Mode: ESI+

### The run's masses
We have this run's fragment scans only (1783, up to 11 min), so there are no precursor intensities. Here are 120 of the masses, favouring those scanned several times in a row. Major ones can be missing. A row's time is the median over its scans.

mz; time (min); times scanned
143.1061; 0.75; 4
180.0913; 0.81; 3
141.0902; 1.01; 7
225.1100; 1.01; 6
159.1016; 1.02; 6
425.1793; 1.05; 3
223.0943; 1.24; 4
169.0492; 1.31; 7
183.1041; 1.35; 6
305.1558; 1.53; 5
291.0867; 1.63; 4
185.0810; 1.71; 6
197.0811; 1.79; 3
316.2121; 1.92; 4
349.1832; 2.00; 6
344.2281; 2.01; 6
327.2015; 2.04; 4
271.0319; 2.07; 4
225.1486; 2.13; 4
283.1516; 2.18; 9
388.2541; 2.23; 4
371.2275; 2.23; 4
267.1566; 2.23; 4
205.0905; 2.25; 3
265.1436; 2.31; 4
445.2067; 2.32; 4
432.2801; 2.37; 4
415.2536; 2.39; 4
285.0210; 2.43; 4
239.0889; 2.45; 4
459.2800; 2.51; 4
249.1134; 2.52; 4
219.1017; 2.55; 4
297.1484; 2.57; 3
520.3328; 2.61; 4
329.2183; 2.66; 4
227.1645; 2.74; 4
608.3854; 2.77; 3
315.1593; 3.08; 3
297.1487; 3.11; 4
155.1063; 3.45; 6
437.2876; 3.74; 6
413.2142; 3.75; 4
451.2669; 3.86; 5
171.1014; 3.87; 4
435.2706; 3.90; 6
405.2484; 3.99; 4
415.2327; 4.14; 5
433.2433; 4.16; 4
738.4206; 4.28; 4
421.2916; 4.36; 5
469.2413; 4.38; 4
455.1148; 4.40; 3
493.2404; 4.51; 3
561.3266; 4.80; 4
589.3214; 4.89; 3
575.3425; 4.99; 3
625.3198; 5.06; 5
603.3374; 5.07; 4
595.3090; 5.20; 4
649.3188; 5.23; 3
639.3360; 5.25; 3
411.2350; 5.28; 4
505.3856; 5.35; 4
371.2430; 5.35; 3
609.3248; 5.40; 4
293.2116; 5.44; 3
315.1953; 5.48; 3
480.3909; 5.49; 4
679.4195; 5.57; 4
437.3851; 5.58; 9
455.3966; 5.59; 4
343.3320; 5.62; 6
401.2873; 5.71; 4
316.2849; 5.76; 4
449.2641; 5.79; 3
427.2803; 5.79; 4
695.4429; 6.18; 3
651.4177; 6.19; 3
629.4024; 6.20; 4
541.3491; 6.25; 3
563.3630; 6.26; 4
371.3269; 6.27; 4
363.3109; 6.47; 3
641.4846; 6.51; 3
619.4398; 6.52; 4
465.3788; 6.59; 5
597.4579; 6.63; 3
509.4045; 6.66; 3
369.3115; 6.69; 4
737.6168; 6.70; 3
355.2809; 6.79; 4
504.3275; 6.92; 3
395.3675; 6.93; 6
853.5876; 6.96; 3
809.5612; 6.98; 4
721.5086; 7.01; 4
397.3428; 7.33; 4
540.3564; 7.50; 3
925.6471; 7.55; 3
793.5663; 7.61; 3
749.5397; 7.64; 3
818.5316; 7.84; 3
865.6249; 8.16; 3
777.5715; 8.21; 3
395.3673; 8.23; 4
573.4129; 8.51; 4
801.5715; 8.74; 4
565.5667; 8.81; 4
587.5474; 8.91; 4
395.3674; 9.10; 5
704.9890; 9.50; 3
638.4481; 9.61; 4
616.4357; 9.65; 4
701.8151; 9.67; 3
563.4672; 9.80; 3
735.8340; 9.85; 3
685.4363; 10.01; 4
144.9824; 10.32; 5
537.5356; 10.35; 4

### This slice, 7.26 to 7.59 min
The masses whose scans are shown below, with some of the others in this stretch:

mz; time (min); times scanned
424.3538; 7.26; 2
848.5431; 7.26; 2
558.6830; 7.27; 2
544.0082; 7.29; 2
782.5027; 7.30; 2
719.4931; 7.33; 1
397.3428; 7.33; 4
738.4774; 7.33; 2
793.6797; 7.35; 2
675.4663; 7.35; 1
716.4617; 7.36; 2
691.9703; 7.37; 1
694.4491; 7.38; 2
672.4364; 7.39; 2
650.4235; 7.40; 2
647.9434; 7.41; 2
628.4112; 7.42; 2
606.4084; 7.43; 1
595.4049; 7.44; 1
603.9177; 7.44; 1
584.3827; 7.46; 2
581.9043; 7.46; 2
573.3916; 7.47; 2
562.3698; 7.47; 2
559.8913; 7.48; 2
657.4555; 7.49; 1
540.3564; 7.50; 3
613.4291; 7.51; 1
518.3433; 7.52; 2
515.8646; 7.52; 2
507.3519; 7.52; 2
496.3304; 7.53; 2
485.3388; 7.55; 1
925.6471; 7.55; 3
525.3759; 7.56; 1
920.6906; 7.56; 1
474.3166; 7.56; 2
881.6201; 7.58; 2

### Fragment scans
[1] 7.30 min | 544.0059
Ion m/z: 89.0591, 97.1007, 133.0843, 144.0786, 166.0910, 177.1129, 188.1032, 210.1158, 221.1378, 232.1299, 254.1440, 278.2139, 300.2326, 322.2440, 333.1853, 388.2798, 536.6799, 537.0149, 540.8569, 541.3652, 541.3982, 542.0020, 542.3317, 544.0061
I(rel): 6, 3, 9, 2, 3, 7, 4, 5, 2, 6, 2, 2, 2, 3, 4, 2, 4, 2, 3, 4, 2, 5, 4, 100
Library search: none. Formula: undetermined. Small ions: 97.1007 C7H13+, 89.0591 C4H9O2+.

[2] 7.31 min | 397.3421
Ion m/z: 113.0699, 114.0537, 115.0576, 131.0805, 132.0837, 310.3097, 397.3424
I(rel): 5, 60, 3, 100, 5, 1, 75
Ion formula probably C26H46NaO+. Possibly formed in the source. Some main peaks are unassigned, so the spectrum may be mixed.

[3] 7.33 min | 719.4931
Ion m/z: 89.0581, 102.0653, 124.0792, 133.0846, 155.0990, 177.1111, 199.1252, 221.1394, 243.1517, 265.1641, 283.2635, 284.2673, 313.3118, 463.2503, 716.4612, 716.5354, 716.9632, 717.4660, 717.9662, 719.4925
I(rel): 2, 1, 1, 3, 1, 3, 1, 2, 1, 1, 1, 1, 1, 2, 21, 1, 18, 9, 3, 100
Ion formula probably C36H72NaO12+.

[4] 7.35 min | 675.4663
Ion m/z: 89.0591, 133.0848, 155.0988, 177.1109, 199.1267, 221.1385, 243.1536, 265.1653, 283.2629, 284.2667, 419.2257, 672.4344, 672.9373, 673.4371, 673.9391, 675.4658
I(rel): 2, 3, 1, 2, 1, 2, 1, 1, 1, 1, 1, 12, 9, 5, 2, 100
Ion formula probably C34H68NaO11+.

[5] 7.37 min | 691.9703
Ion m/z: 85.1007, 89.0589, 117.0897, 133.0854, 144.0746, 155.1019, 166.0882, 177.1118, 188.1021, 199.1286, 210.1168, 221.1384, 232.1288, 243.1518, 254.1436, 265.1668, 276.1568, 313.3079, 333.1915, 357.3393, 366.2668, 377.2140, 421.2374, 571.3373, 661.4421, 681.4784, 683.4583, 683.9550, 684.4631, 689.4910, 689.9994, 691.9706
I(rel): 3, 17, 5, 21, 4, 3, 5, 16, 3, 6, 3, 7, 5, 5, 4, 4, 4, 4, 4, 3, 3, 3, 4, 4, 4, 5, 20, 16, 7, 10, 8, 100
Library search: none. Formula: undetermined. Small ions: 89.0589 C4H9O2+, 85.1007 C6H13+.

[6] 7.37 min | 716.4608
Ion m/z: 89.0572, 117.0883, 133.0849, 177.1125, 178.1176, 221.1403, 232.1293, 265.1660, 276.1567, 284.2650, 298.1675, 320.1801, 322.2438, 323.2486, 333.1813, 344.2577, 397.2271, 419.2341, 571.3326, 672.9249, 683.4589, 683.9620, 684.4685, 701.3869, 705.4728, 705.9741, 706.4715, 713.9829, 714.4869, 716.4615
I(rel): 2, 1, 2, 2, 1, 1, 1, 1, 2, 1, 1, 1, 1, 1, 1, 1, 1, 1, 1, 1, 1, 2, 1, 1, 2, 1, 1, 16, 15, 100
Ion formula probably C34H70NO12S+. This scan alone may not settle the call.

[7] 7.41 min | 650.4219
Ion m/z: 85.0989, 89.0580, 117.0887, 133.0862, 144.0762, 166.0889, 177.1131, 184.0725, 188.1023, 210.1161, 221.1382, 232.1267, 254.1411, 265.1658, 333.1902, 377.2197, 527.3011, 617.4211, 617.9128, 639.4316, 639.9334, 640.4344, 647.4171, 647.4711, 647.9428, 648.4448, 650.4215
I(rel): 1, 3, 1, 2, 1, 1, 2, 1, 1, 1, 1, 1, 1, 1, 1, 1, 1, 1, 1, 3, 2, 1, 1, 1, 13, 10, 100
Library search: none. Formula: undetermined. Small ions: 144.0762 C5H10N3O2+, 133.0862 C6H13O3+.

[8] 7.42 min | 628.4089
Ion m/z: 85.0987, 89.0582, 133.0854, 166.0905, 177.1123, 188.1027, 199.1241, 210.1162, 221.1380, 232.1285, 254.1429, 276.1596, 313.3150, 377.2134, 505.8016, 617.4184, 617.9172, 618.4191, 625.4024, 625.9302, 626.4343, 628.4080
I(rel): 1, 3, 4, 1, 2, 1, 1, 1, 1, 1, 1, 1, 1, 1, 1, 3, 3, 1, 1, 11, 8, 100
Ion formula probably C30H62NO10S+. This scan alone may not settle the call.

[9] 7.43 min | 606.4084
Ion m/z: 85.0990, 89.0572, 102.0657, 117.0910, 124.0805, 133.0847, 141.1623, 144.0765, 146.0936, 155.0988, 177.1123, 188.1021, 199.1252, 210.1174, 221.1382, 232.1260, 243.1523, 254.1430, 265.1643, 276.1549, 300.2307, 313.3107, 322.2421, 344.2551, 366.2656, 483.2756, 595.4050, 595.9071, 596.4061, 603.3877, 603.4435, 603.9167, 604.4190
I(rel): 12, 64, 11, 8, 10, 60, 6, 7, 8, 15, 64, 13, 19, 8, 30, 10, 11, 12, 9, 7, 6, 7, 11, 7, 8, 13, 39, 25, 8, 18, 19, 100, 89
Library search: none. Formula: undetermined. Small ions: 144.0765 C5H10N3O2+, 117.0910 C6H13O2+, 102.0657 C3H8N3O+.

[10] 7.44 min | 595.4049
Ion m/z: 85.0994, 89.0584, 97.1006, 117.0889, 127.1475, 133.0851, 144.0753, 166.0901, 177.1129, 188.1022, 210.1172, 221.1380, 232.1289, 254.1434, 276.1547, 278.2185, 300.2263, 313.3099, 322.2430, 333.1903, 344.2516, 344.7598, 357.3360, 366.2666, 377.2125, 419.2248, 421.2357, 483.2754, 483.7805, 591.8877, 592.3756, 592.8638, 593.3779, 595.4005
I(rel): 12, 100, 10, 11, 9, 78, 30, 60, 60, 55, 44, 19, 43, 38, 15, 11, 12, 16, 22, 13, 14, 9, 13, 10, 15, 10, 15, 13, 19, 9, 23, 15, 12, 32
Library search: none. Formula: undetermined. Small ions: 127.1475 C9H19+, 97.1006 C7H13+.

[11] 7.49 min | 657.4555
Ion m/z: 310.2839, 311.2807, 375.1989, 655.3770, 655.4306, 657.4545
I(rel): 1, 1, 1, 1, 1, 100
Ion formula probably C34H66NaO10+. This scan alone may not settle the call.

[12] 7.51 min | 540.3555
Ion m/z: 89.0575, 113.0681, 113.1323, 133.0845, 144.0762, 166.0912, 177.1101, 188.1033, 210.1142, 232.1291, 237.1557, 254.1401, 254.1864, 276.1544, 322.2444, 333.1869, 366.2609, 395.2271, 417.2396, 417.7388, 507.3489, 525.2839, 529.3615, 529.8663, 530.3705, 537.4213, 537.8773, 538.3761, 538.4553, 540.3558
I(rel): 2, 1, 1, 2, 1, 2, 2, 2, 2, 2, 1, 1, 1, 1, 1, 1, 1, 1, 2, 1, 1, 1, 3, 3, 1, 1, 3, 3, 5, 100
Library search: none. Formula: undetermined. Small ions: 144.0762 C5H10N3O2+, 113.1323 C8H17+.

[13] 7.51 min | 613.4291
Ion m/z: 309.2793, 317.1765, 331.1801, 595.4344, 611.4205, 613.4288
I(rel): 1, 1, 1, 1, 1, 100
The ion is C32H62NaO9+. This scan alone may not settle the call.

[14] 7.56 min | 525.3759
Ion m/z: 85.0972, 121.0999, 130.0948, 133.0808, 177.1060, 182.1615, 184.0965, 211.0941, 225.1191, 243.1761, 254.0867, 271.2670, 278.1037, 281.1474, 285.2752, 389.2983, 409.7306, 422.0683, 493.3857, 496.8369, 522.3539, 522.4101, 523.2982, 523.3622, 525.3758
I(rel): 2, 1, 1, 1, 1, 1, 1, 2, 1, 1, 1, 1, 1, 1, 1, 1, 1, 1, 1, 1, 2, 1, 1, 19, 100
The ion is C28H54NaO7+. This scan alone may not settle the call.

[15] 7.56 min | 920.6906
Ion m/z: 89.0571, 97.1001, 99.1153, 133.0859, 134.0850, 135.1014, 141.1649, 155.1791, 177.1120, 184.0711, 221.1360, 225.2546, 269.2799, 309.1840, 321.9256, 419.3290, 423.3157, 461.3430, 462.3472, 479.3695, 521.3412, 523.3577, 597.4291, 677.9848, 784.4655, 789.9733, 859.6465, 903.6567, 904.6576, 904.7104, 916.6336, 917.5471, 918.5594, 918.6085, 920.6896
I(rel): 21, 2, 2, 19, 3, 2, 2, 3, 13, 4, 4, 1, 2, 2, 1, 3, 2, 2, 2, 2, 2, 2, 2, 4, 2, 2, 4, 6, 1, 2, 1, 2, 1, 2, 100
Ion formula probably C46H98NO16+. This scan alone may not settle the call.

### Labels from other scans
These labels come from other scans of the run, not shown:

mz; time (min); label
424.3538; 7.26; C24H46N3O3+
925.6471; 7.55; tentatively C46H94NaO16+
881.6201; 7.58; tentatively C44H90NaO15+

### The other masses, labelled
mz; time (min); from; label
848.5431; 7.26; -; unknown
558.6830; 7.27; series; probably an ethoxylated polymer, one of a series 44.026 Da apart in neutral mass
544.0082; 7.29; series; probably an ethoxylated polymer, one of a series 44.026 Da apart in neutral mass
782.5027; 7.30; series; probably an ethoxylated polymer, one of a series 44.026 Da apart in neutral mass
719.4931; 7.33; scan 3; tentatively C36H72NaO12+
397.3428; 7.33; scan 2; tentatively C26H46NaO+ (the spectrum may be mixed)
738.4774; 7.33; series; probably an ethoxylated polymer, one of a series 44.026 Da apart in neutral mass
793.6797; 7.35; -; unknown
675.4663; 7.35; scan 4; tentatively C34H68NaO11+
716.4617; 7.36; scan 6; tentatively C34H70NO12S+, in a PEG-type series, so probably a contaminant
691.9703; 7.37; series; probably an ethoxylated polymer, one of a series 44.026 Da apart in neutral mass
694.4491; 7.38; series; probably an ethoxylated polymer, one of a series 44.026 Da apart in neutral mass
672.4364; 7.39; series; probably an ethoxylated polymer, one of a series 44.026 Da apart in neutral mass
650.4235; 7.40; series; probably an ethoxylated polymer, one of a series 44.026 Da apart in neutral mass
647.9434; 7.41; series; probably an ethoxylated polymer, one of a series 44.026 Da apart in neutral mass
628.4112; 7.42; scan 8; tentatively C30H62NO10S+, in a PEG-type series, so probably a contaminant
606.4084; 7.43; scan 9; unknown
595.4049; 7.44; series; probably an ethoxylated polymer, one of a series 44.026 Da apart in neutral mass
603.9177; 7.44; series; probably an ethoxylated polymer, one of a series 44.026 Da apart in neutral mass
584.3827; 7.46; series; probably an ethoxylated polymer, one of a series 44.026 Da apart in neutral mass
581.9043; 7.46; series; probably an ethoxylated polymer, one of a series 44.026 Da apart in neutral mass
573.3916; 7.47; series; probably an ethoxylated polymer, one of a series 44.026 Da apart in neutral mass
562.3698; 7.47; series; probably an ethoxylated polymer, one of a series 44.026 Da apart in neutral mass
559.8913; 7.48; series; probably an ethoxylated polymer, one of a series 44.026 Da apart in neutral mass
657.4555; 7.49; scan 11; tentatively C34H66NaO10+
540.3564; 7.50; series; probably an ethoxylated polymer, one of a series 44.026 Da apart in neutral mass
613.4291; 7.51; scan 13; probably C32H62NaO9+
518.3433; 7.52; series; probably an ethoxylated polymer, one of a series 44.026 Da apart in neutral mass
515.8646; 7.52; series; probably an ethoxylated polymer, one of a series 44.026 Da apart in neutral mass
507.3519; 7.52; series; probably an ethoxylated polymer, one of a series 44.026 Da apart in neutral mass
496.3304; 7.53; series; probably an ethoxylated polymer, one of a series 44.026 Da apart in neutral mass
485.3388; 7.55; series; probably an ethoxylated polymer, one of a series 44.026 Da apart in neutral mass
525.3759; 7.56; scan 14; probably C28H54NaO7+
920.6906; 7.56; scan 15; tentatively C46H98NO16+
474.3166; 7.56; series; probably an ethoxylated polymer, one of a series 44.026 Da apart in neutral mass